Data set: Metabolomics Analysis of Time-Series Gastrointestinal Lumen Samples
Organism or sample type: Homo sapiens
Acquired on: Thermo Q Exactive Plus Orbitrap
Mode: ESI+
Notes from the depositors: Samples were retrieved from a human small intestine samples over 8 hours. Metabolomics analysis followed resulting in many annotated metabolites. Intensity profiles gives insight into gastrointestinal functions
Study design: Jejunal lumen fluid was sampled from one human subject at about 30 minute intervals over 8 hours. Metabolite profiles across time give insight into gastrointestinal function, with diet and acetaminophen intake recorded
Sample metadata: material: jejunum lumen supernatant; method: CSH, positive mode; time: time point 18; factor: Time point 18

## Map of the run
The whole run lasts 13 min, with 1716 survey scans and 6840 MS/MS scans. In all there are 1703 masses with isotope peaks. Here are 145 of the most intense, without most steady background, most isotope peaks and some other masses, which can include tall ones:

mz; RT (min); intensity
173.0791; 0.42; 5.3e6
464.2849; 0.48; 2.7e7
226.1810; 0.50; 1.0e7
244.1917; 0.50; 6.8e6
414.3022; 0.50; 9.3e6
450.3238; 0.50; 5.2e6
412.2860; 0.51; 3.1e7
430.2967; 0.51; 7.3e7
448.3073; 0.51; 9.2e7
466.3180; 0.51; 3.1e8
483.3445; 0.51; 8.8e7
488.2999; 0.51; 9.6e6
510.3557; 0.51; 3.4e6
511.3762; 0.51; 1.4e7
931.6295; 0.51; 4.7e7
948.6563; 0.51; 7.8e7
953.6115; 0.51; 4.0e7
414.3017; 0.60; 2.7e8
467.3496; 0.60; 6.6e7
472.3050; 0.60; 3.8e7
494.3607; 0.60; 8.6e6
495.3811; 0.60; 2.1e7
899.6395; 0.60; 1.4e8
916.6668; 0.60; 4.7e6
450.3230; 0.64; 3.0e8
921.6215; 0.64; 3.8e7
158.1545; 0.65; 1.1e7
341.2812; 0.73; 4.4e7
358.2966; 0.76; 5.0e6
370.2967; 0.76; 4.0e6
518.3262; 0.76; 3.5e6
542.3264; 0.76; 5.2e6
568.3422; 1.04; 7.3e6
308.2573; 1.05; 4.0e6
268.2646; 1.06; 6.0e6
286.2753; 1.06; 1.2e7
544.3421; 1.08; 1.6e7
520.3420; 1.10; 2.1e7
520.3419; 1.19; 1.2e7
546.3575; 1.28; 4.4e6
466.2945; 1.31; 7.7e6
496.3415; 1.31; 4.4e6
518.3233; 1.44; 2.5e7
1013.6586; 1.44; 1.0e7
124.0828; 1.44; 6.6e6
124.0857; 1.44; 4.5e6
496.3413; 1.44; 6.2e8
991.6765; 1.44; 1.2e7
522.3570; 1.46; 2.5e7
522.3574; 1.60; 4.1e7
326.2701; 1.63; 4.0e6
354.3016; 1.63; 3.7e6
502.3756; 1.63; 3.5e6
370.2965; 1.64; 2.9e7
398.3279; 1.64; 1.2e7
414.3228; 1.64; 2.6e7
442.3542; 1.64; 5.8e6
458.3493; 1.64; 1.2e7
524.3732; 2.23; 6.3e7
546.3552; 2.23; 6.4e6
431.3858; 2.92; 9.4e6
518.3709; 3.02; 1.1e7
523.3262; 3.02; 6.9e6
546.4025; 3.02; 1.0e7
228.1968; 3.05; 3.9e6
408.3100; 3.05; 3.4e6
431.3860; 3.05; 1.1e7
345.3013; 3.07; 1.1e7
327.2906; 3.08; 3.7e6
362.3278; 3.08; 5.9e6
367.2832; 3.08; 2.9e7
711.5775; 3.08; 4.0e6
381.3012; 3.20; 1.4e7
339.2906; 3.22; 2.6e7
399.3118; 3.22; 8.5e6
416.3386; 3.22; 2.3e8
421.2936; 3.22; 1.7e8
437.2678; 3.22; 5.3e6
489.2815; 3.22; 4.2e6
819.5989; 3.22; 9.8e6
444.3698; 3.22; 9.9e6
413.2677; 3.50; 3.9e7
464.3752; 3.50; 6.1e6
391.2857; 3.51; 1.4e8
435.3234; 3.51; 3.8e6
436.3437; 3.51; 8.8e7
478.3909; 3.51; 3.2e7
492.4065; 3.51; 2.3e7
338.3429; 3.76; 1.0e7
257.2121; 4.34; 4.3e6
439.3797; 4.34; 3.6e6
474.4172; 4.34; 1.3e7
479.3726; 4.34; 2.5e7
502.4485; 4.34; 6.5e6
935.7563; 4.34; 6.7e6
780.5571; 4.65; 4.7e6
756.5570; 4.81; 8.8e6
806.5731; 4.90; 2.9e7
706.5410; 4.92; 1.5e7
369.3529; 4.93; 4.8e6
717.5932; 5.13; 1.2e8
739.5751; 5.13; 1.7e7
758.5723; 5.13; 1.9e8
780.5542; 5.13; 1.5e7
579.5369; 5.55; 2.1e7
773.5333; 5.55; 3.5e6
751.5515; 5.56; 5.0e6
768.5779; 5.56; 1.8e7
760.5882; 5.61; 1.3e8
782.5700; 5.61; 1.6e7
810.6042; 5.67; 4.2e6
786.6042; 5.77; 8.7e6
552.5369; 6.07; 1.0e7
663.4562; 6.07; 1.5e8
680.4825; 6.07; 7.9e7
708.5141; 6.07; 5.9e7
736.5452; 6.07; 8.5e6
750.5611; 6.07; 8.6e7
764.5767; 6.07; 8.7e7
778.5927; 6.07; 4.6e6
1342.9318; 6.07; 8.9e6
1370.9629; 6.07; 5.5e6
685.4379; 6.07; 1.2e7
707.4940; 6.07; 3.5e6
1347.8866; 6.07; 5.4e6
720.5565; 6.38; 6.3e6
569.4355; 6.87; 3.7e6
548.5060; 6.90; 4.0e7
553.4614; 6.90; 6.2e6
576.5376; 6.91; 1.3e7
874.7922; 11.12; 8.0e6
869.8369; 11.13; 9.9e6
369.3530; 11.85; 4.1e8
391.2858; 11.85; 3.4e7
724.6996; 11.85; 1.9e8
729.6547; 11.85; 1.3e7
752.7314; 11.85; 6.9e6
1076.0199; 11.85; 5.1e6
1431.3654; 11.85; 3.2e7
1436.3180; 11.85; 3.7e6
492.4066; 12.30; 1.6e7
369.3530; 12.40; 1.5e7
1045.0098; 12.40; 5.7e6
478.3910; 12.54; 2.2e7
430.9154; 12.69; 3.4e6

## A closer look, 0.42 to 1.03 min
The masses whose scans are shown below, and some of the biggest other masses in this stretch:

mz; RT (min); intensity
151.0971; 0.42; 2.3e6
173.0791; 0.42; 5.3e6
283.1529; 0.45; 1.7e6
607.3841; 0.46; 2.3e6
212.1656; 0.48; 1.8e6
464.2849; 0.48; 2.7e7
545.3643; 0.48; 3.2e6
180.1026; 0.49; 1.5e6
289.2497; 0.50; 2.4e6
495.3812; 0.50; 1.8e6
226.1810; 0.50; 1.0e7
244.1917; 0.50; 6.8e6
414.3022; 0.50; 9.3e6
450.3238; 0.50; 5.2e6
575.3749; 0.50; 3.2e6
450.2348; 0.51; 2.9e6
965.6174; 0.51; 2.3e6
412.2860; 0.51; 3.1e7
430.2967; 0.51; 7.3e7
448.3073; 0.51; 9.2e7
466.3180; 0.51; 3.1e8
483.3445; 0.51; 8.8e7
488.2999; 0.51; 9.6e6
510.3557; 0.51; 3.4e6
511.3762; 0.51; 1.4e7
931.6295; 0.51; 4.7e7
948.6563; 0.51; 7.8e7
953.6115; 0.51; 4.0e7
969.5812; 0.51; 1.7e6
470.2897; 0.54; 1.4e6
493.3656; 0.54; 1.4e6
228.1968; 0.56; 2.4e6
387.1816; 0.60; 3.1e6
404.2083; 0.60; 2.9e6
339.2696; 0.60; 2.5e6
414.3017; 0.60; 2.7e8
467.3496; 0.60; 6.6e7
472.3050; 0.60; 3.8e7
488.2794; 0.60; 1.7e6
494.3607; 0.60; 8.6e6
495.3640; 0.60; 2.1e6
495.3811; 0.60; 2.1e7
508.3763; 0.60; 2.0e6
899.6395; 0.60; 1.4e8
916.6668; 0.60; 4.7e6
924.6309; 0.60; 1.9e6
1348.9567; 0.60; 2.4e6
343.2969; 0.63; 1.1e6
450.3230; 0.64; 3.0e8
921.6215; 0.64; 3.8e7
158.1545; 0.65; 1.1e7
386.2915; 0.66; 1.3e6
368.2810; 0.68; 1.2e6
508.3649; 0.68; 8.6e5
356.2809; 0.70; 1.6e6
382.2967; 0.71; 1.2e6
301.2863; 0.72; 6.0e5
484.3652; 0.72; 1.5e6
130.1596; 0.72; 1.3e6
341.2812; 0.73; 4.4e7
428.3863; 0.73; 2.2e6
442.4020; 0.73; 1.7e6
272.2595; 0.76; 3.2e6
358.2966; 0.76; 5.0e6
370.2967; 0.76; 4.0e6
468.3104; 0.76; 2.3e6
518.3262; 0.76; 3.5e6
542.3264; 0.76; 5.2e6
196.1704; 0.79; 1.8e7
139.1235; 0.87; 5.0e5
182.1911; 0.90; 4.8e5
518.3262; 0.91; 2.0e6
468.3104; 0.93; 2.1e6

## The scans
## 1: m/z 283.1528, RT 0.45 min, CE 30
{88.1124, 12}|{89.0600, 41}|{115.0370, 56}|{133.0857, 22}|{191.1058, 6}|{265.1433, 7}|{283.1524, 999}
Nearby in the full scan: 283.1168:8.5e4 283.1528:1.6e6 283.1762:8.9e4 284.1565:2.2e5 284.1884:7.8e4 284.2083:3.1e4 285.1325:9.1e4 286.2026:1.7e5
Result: Ion C13H24NaO5+, likely [M+Na]+ of C13H24O5; structure open. A better scan would help confirm this. Estimated probability 0.91.
Annotated peaks:
- m/z 89.0600 C4H9O2+ loss of C9H15NaO3
- m/z 115.0370 C3H8NaO3+ loss of C10H16O2
- m/z 133.0857 C6H13O3+ loss of C7H11NaO2
- m/z 191.1058 C10H16NaO2+ loss of C3H8O3
- m/z 283.1524 precursor

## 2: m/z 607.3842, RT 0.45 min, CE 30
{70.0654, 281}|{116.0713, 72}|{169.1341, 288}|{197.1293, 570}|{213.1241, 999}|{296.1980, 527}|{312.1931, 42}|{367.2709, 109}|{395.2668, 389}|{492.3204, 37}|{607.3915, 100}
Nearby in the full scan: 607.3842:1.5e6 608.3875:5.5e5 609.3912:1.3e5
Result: Tentatively CC(C)C(NC(=O)C1CCCN1)C(=O)NC(C(=O)NC(C(=O)N1CCCC1C(=O)N1CCCC1C(=O)O)C(C)C)C(C)C or a related isomer (C30H50N6O7, [M+H]+). Estimated probability 0.62. Class: Polypeptides.
Annotated peaks:
- m/z 70.0654 C4H8N+
- m/z 116.0713 C5H10NO2+
- m/z 169.1341 C9H17N2O+
- m/z 197.1293 C10H17N2O2+
- m/z 213.1241 C10H17N2O3+
- m/z 296.1980 C15H26N3O3+
- m/z 312.1931 C15H26N3O4+
- m/z 395.2668 C20H35N4O4+

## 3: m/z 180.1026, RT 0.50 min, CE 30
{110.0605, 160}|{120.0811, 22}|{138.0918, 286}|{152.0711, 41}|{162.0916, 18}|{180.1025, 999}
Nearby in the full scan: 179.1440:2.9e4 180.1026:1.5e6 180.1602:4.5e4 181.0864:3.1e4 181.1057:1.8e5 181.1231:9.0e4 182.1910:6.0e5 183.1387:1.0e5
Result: [M+H]+ of C10H13NO2, probably phenacetin, CCOc1ccc(NC(C)=O)cc1. Estimated probability 0.74.
Annotated peaks:
- m/z 110.0605 C6H8NO+ loss of C4H6O
- m/z 120.0811 C8H10N+ loss of C2H4O2
- m/z 138.0918 C8H12NO+ loss of C2H2O
- m/z 152.0711 C8H10NO2+ loss of C2H4
- m/z 162.0916 C10H12NO+ loss of H2O
- m/z 180.1025 precursor
Ranked candidates for C10H13NO2 [M+H]+:
- phenacetin, CCOc1ccc(NC(C)=O)cc1 (74%)
- something else (26%)

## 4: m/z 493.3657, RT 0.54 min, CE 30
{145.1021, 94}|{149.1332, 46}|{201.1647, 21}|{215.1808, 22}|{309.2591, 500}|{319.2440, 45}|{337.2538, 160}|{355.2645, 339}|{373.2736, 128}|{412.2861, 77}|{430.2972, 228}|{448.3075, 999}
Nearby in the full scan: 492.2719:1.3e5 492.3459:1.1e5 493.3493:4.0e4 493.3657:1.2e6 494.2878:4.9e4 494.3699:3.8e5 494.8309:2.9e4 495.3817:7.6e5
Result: Ion C28H49N2O5+, likely [M+NH4]+ of C28H45NO5; structure open. Estimated probability 0.81.
Annotated peaks:
- m/z 145.1021 C11H13+
- m/z 149.1332 C11H17+
- m/z 412.2861 C26H38NO3+
- m/z 430.2972 C26H40NO4+
- m/z 448.3075 C26H42NO5+ loss of C2H7N

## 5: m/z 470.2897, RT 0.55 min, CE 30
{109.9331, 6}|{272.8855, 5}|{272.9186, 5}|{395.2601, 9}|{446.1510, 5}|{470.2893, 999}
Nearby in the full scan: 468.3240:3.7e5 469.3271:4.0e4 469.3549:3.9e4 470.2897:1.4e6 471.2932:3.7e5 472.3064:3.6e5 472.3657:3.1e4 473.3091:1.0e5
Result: The ion is C26H41NNaO5+. This ion alone may not settle the call.

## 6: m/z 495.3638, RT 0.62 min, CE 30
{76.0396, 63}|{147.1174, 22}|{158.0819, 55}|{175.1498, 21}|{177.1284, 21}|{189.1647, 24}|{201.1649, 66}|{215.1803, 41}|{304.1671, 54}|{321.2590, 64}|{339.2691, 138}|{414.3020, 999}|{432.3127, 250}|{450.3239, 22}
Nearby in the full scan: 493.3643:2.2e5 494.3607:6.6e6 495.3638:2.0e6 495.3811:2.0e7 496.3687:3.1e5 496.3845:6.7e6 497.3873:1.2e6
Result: Low-mass fragments fit 158.0819 C7H12NO3+, 76.0396 C2H6NO2+. The spectrum may be mixed.

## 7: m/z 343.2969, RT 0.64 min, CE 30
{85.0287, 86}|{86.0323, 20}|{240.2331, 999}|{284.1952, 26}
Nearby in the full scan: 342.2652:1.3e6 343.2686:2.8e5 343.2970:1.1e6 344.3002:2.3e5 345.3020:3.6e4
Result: The ion is C19H39N2O3+. Estimated probability 1.00.
Annotated peaks:
- m/z 85.0287 C4H5O2+
- m/z 240.2331 C15H30NO+ loss of C4H9NO2

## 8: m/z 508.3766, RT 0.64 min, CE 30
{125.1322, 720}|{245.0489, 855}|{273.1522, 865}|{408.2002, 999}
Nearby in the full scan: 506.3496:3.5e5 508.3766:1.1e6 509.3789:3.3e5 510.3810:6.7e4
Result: The ion is C28H50N3O5+. This ion alone may not settle the call.

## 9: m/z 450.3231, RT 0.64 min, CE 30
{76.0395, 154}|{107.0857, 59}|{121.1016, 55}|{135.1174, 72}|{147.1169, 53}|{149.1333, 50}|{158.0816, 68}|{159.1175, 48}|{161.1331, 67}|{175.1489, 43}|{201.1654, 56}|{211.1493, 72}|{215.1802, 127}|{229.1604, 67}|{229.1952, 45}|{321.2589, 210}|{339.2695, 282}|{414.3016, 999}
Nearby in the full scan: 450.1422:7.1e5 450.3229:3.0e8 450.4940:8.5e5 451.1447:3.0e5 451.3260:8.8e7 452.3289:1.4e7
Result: The ion is C26H44NO5+. Estimated probability 1.00. Class: Steroids and steroid derivatives.
Annotated peaks:
- m/z 76.0395 C2H6NO2+
- m/z 107.0857 C8H11+
- m/z 121.1016 C9H13+
- m/z 135.1174 C10H15+
- m/z 147.1169 C11H15+
- m/z 149.1333 C11H17+
- m/z 158.0816 C7H12NO3+
- m/z 159.1175 C12H15+
- m/z 161.1331 C12H17+
- m/z 175.1489 C13H19+
- m/z 201.1654 C15H21+
- m/z 211.1493 C16H19+
- m/z 215.1802 C16H23+
- m/z 229.1604 C16H21O+
- m/z 229.1952 C17H25+
- m/z 321.2589 C24H33+
- m/z 339.2695 C24H35O+
- m/z 414.3016 C26H40NO3+ loss of 2 H2O

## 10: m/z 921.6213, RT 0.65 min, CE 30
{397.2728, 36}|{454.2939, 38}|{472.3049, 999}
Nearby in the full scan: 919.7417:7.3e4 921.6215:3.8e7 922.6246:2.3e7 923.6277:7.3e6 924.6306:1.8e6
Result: The ion is C52H86N2NaO10+. Estimated probability 0.99.
Annotated peaks:
- m/z 472.3049 C26H43NNaO5+

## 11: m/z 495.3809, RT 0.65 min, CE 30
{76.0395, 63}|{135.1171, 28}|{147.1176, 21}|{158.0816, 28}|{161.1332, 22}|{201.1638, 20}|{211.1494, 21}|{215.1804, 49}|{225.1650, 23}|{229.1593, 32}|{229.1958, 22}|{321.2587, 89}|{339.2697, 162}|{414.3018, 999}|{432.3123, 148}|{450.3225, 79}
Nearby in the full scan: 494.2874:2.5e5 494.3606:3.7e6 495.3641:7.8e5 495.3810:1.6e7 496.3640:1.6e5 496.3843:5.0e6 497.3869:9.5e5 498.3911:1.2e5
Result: Ion C28H51N2O5+, likely [M+NH4]+ of C28H47NO5; structure open. Estimated probability 0.74. Class: Steroids and steroid derivatives.
Annotated peaks:
- m/z 76.0395 C2H6NO2+
- m/z 215.1804 C16H23+
- m/z 414.3018 C26H40NO3+
- m/z 432.3123 C26H42NO4+
- m/z 450.3225 C26H44NO5+ loss of C2H7N
Ranked candidates for C28H47NO5 [M+NH4]+:
- CCOC(=O)CNC(=O)CCC(C)C1CCC2C3CCC4CC(O)CCC4(C)C3CC(O)C12C (6%)
- CCOC(=O)CNC(=O)CCC(C)C1CCC2C3C(O)CC4CC(O)CCC4(C)C3CCC12C (6%)
- CCOC1CCC2(C)C(C1)CC(O)C1C2CCC2(C)C(C(C)CCC(=O)NCC(=O)O)CCC12 (in silico) (3%)
- something else (85%)

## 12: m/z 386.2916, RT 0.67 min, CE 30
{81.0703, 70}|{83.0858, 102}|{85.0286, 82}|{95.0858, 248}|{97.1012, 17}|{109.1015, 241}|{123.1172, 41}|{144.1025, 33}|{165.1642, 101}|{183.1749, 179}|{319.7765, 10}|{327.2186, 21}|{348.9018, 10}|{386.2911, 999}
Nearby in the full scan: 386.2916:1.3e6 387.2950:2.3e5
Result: Ion C21H40NO5+, likely [M+H]+ of C21H39NO5; structure open. Estimated probability 0.84.
Annotated peaks:
- m/z 81.0703 C6H9+
- m/z 83.0858 C6H11+
- m/z 85.0286 C4H5O2+
- m/z 95.0858 C7H11+
- m/z 97.1012 C7H13+
- m/z 109.1015 C8H13+
- m/z 123.1172 C9H15+
- m/z 144.1025 C7H14NO2+
- m/z 165.1642 C12H21+
- m/z 183.1749 C12H23O+
- m/z 327.2186 C18H31O5+ loss of C3H9N
- m/z 386.2911 precursor

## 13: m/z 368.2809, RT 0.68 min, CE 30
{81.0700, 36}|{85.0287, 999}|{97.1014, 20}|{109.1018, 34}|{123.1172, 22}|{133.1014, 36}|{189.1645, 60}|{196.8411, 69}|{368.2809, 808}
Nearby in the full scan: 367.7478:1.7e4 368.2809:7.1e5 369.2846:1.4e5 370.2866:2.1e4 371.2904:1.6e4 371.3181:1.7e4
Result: The ion is C21H38NO4+. Estimated probability 1.00. Class: Fatty Acyls.
Annotated peaks:
- m/z 85.0287 C4H5O2+
- m/z 189.1645 C14H21+ loss of C7H17NO4
- m/z 368.2809 precursor

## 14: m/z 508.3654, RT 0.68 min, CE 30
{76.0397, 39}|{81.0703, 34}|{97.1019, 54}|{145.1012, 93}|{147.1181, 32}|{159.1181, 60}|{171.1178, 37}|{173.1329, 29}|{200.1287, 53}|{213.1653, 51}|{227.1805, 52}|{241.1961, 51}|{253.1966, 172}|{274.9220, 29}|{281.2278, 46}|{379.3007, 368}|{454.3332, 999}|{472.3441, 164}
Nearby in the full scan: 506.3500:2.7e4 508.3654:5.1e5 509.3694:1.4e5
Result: Ion C29H50NO6+, likely [M+H]+ of C29H49NO6; structure open. Estimated probability 0.95. Class: Steroids and steroid derivatives.
Annotated peaks:
- m/z 97.1019 C7H13+
- m/z 145.1012 C11H13+
- m/z 159.1181 C12H15+
- m/z 200.1287 C10H18NO3+
- m/z 213.1653 C16H21+
- m/z 227.1805 C17H23+
- m/z 241.1961 C18H25+
- m/z 253.1966 C19H25+
- m/z 379.3007 C27H39O+
- m/z 454.3332 C29H44NO3+ loss of 3 H2O
- m/z 472.3441 C29H46NO4+ loss of 2 H2O
Ranked candidates for C29H49NO6 [M+H]+:
- CC(CCCC(C)C1CCC2C3C(O)CC4CC(O)CCC4(C)C3CC(O)C12C)C(=O)NCC(=O)O (in silico) (12%)
- something else (88%)

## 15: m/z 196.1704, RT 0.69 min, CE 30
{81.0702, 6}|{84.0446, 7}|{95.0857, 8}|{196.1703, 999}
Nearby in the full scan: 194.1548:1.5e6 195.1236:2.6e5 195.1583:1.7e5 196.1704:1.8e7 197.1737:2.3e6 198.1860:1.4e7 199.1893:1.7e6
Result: The ion is C12H22NO+. Estimated probability 1.00.
Annotated peaks:
- m/z 81.0702 C6H9+ loss of C6H13NO
- m/z 84.0446 C4H6NO+ loss of C8H16
- m/z 95.0857 C7H11+ loss of C5H11NO
- m/z 196.1703 precursor

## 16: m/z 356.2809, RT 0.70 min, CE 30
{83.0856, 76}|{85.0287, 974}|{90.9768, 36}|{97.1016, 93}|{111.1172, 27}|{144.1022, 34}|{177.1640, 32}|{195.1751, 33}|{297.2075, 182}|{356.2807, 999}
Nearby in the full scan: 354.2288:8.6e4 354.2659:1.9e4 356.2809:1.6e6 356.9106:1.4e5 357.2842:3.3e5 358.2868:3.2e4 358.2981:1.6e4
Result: [M+H]+ of CAR 13:1, C20H37NO4 (rule-based lipid annotation).
Annotated peaks:
- m/z 83.0856 C6H11+
- m/z 85.0287 C4H5O2+
- m/z 97.1016 C7H13+
- m/z 297.2075 C17H29O4+ loss of C3H9N
- m/z 356.2807 precursor

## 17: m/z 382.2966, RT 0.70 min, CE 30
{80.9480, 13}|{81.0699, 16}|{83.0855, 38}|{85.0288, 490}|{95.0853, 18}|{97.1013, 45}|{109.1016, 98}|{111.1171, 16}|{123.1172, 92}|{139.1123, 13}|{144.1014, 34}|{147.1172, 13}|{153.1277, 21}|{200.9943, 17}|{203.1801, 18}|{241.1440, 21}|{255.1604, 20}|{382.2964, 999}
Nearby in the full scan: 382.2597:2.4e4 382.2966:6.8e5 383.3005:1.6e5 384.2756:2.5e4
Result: The ion is C22H40NO4+. Estimated probability 1.00.
Annotated peaks:
- m/z 83.0855 C6H11+
- m/z 85.0288 C4H5O2+
- m/z 97.1013 C7H13+
- m/z 109.1016 C8H13+
- m/z 123.1172 C9H15+
- m/z 144.1014 C7H14NO2+
- m/z 153.1277 C10H17O+
- m/z 241.1440 C13H21O4+ loss of C9H19N
- m/z 255.1604 C14H23O4+ loss of C8H17N
- m/z 382.2964 precursor

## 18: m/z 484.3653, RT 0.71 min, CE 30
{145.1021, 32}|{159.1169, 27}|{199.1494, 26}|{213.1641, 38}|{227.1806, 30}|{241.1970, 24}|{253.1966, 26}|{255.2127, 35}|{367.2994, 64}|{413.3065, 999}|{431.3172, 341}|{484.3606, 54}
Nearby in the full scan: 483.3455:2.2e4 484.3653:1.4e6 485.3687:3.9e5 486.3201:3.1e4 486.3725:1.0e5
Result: Ion C27H50NO6+, likely [M+NH4]+ of C27H46O6; structure open. Estimated probability 0.95.
Annotated peaks:
- m/z 413.3065 C27H41O3+
- m/z 431.3172 C27H43O4+ loss of 2 H2O + NH3
- m/z 484.3606 precursor
Ranked candidates for C27H46O6 [M+NH4]+:
- CC(CCC(O)C(C)C(=O)O)C1CCC2C3C(O)CC4CC(O)CCC4(C)C3CC(O)C12C (24%)
- CC(CCCC(CO)C(=O)O)C1CCC2C3C(O)CC4CC(O)CCC4(C)C3CC(O)C12C (13%)
- CC(CC(O)CC(C)C1CCC2C3C(O)CC4CC(O)CCC4(C)C3CC(O)C12C)C(=O)O (4%)
- CC(CCCC(C)C1CCC2C3C(O)CC4CC(O)C(O)CC4(C)C3CC(O)C12C)C(=O)O (3%)
- something else (56%)

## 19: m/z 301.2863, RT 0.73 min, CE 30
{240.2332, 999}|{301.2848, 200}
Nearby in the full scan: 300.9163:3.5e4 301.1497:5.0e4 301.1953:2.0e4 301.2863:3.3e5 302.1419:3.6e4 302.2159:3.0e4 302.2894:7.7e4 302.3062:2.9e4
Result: Tentative composition C17H37N2O2+. Estimated probability 0.73.
Annotated peaks:
- m/z 240.2332 C15H30NO+ loss of C2H7NO
- m/z 301.2848 precursor
Ranked candidates for C17H36N2O2 [M+H]+:
- lauramidopropyl dimethylamine oxide, CCCCCCCCCCCC(=O)NCCC[N+](C)(C)[O-] (34%)
- N-[2-(2-hydroxyethylamino)ethyl]tridecanamide, CCCCCCCCCCCCC(=O)NCCNCCO (4%)
- something else (62%)

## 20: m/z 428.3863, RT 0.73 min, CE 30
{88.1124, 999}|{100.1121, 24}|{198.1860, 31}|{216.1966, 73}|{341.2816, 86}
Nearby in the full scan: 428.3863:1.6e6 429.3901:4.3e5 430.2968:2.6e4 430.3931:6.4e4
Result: C24H50N3O3+ fits the precursor's mass; [M+H]+ of C24H49N3O3. Structure not assigned.
Annotated peaks:
- m/z 88.1124 C5H14N+
- m/z 216.1966 C12H26NO2+
- m/z 341.2816 C19H37N2O3+ loss of C5H13N

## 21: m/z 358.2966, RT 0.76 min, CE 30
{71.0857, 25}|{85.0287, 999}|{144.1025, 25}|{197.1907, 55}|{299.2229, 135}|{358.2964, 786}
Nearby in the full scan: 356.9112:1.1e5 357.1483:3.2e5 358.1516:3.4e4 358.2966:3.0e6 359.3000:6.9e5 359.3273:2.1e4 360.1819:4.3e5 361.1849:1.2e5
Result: [M+H]+ of CAR 13:0, C20H39NO4 (rule-based lipid annotation).
Annotated peaks:
- m/z 85.0287 C4H5O2+
- m/z 197.1907 C13H25O+ loss of C7H15NO3
- m/z 299.2229 C17H31O4+ loss of C3H9N
- m/z 358.2964 precursor

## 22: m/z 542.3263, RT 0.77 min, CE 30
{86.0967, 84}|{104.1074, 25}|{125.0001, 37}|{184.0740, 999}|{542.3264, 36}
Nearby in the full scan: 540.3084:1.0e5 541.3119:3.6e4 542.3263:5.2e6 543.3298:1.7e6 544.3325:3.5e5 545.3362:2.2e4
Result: The ion is C28H49NO7P+. Estimated probability 1.00. Class: Glycerophospholipids.
Annotated peaks:
- m/z 86.0967 C5H12N+
- m/z 184.0740 C5H15NO4P+
- m/z 542.3264 precursor

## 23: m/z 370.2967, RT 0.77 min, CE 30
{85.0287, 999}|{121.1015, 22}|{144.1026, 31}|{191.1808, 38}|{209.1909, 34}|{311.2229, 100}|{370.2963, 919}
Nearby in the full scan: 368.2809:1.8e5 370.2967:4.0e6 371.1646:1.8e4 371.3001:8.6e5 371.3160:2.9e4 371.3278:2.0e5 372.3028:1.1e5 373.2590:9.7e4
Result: [M+H]+ of CAR 14:1, C21H39NO4 (rule-based lipid annotation).
Annotated peaks:
- m/z 85.0287 C4H5O2+
- m/z 311.2229 C18H31O4+ loss of C3H9N
- m/z 370.2963 precursor

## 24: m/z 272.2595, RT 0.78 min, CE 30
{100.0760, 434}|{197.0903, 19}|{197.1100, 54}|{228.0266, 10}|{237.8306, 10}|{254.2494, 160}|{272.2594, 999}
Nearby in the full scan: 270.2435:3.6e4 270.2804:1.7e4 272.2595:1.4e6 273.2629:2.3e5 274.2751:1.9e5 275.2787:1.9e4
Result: Ion C16H34NO2+, likely [M+H]+ of C16H33NO2; structure open. Estimated probability 0.79.
Annotated peaks:
- m/z 100.0760 C5H10NO+ loss of C11H24O
- m/z 254.2494 C16H32NO+ loss of H2O
- m/z 272.2594 precursor

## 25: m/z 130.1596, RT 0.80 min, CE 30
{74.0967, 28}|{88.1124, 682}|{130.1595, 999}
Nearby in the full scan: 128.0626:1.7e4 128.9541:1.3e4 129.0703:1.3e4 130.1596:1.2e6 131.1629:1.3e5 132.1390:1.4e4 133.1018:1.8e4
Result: The ion is C8H20N+. Estimated probability 1.00. Class: Organonitrogen compounds.
Annotated peaks:
- m/z 74.0967 C4H12N+ loss of C4H8
- m/z 88.1124 C5H14N+ loss of C3H6
- m/z 130.1595 precursor

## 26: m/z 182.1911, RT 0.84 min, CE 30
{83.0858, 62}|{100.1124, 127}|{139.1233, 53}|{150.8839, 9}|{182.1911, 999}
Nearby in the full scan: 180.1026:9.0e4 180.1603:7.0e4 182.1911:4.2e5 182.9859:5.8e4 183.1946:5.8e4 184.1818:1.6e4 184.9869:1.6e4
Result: The ion is C12H24N+. Estimated probability 1.00.
Annotated peaks:
- m/z 83.0858 C6H11+ loss of C6H13N
- m/z 100.1124 C6H14N+ loss of C6H10
- m/z 182.1911 precursor

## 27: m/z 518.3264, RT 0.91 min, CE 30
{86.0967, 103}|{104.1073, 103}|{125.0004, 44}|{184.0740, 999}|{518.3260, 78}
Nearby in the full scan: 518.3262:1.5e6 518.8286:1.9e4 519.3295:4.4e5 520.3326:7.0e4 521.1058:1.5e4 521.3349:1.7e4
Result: Ion C26H49NO7P+, likely [M+H]+ of C26H48NO7P; structure open. Estimated probability 0.89.
Annotated peaks:
- m/z 86.0967 C5H12N+
- m/z 104.1073 C5H14NO+
- m/z 125.0004 C2H6O4P+
- m/z 184.0740 C5H15NO4P+
- m/z 518.3260 precursor

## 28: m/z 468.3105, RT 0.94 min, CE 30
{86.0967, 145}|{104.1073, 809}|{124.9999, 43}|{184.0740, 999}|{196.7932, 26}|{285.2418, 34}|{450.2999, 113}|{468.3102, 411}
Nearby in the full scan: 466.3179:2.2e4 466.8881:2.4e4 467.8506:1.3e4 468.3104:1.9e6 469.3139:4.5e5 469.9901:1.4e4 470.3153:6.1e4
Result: LPC 14:0, C22H46NO7P, [M+H]+; lysophosphatidylcholine by its class-specific fragments.
Annotated peaks:
- m/z 86.0967 C5H12N+
- m/z 104.1073 C5H14NO+
- m/z 124.9999 C2H6O4P+
- m/z 184.0740 C5H15NO4P+
- m/z 450.2999 C22H45NO6P+ loss of H2O
- m/z 468.3102 precursor

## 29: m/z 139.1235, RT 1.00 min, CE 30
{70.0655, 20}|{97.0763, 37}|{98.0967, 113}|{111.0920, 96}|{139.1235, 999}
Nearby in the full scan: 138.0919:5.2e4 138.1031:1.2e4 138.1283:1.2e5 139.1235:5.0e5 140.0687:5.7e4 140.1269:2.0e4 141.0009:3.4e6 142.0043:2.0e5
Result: The ion is C8H15N2+. Estimated probability 1.00.
Annotated peaks:
- m/z 70.0655 C4H8N+ loss of C4H7N
- m/z 97.0763 C5H9N2+ loss of C3H6
- m/z 98.0967 C6H12N+ loss of C2H3N
- m/z 111.0920 C6H11N2+ loss of C2H4
- m/z 139.1235 precursor

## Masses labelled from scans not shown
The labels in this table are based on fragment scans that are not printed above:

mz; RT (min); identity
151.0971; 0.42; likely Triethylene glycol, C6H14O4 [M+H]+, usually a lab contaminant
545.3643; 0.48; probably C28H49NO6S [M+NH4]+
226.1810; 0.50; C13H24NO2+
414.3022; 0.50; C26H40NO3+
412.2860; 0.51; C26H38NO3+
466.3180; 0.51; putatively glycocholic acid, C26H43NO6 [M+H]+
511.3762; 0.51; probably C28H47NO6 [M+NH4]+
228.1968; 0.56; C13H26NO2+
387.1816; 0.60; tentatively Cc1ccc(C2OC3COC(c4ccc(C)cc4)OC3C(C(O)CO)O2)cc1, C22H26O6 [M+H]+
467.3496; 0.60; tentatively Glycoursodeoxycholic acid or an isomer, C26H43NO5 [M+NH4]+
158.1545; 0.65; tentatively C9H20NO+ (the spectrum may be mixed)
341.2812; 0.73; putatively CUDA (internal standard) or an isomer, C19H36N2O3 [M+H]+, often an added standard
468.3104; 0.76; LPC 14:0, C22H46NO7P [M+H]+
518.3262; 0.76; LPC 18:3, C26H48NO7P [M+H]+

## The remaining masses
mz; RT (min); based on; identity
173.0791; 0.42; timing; probably [M+Na]+ of the molecule that gives 151.0971 (likely Triethylene glycol), usually a lab contaminant
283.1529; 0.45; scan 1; probably C13H24O5 [M+Na]+
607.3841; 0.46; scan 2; tentatively CC(C)C(NC(=O)C1CCCN1)C(=O)NC(C(=O)NC(C(=O)N1CCCC1C(=O)N1CCCC1C(=O)O)C(C)C)C(C)C or an isomer, C30H50N6O7 [M+H]+
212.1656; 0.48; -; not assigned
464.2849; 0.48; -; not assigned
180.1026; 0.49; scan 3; likely phenacetin, C10H13NO2 [M+H]+
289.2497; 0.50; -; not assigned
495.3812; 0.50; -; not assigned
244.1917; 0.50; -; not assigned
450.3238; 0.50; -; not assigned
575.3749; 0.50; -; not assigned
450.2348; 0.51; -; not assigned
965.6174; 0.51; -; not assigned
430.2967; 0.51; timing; probably [M+H-2H2O]+ of the molecule that gives 466.3180 (putatively glycocholic acid)
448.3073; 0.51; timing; probably [M+H-H2O]+ of the molecule that gives 466.3180 (putatively glycocholic acid)
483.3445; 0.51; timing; probably [M+NH4]+ of the molecule that gives 466.3180 (putatively glycocholic acid)
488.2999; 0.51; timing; probably [M+Na]+ of the molecule that gives 466.3180 (putatively glycocholic acid)
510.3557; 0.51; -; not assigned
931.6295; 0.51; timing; probably [2M+H]+ of the molecule that gives 466.3180 (putatively glycocholic acid)
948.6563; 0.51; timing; probably [2M+NH4]+ of the molecule that gives 466.3180 (putatively glycocholic acid)
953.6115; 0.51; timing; probably [2M+Na]+ of the molecule that gives 466.3180 (putatively glycocholic acid)
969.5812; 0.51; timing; probably [2M+K]+ of the molecule that gives 466.3180 (putatively glycocholic acid)
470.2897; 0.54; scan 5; probably C26H41NNaO5+
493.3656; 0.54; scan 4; probably C28H45NO5 [M+NH4]+
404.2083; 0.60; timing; probably [M+NH4]+ of the molecule that gives 387.1816 (C22H26O6)
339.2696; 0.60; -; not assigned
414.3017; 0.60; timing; probably [M+H-2H2O]+ of the molecule that gives 467.3496 (tentatively Glycoursodeoxycholic acid or an isomer)
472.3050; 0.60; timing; probably [M+Na]+ of the molecule that gives 467.3496 (tentatively Glycoursodeoxycholic acid or an isomer)
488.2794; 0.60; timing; probably [M+K]+ of the molecule that gives 467.3496 (tentatively Glycoursodeoxycholic acid or an isomer)
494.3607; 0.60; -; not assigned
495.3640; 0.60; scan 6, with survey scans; probably an isotope peak of 494.3607
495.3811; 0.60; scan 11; probably C28H47NO5 [M+NH4]+
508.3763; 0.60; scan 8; probably C28H50N3O5+
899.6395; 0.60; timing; probably [2M+H]+ of the molecule that gives 467.3496 (tentatively Glycoursodeoxycholic acid or an isomer)
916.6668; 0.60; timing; probably [2M+NH4]+ of the molecule that gives 467.3496 (tentatively Glycoursodeoxycholic acid or an isomer)
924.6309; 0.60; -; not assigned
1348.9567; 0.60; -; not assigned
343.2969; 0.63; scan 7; C19H39N2O3+
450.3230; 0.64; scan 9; C26H44NO5+
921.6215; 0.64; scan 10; C52H86N2NaO10+
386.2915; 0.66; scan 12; probably C21H39NO5 [M+H]+
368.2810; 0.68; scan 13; C21H38NO4+
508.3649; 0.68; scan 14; probably C29H49NO6 [M+H]+
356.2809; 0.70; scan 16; CAR 13:1, C20H37NO4 [M+H]+
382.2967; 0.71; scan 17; C22H40NO4+
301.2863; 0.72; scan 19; tentatively C17H37N2O2+
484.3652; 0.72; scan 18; probably C27H46O6 [M+NH4]+
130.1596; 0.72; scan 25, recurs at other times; C8H20N+ (perhaps background, or a peak's tail)
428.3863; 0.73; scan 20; probably C24H49N3O3 [M+H]+
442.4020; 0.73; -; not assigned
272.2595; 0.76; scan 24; probably C16H33NO2 [M+H]+
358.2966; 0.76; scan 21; CAR 13:0, C20H39NO4 [M+H]+
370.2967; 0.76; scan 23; CAR 14:1, C21H39NO4 [M+H]+
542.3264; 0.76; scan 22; C28H49NO7P+
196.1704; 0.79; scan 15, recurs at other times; C12H22NO+ (perhaps background, or a peak's tail)
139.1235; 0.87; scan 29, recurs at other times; C8H15N2+ (perhaps background, or a peak's tail)
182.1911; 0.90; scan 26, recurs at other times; C12H24N+ (perhaps background, or a peak's tail)
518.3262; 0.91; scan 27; probably C26H48NO7P [M+H]+
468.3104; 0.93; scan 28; LPC 14:0, C22H46NO7P [M+H]+

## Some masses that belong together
- At 0.42 min, 2 masses probably come from one molecule, likely Triethylene glycol (C6H14O4), usually a lab contaminant: 151.0971 [M+H]+ and 173.0791 [M+Na]+.
- At 0.51 min, 9 masses probably come from one molecule, putatively glycocholic acid (C26H43NO6): 466.3180 [M+H]+, 488.2999 [M+Na]+, 483.3445 [M+NH4]+, 448.3073 [M+H-H2O]+, 430.2967 [M+H-2H2O]+, 931.6295 [2M+H]+, 953.6115 [2M+Na]+, 948.6563 [2M+NH4]+ and 969.5812 [2M+K]+.
- At 0.60 min, 2 masses probably come from one molecule, tentatively Cc1ccc(C2OC3COC(c4ccc(C)cc4)OC3C(C(O)CO)O2)cc1 (C22H26O6): 387.1816 [M+H]+ and 404.2083 [M+NH4]+.
- At 0.60 min, 6 masses probably come from one molecule, tentatively Glycoursodeoxycholic acid or an isomer (C26H43NO5): 467.3496 [M+NH4]+, 472.3050 [M+Na]+, 488.2794 [M+K]+, 414.3017 [M+H-2H2O]+, 899.6395 [2M+H]+ and 916.6668 [2M+NH4]+.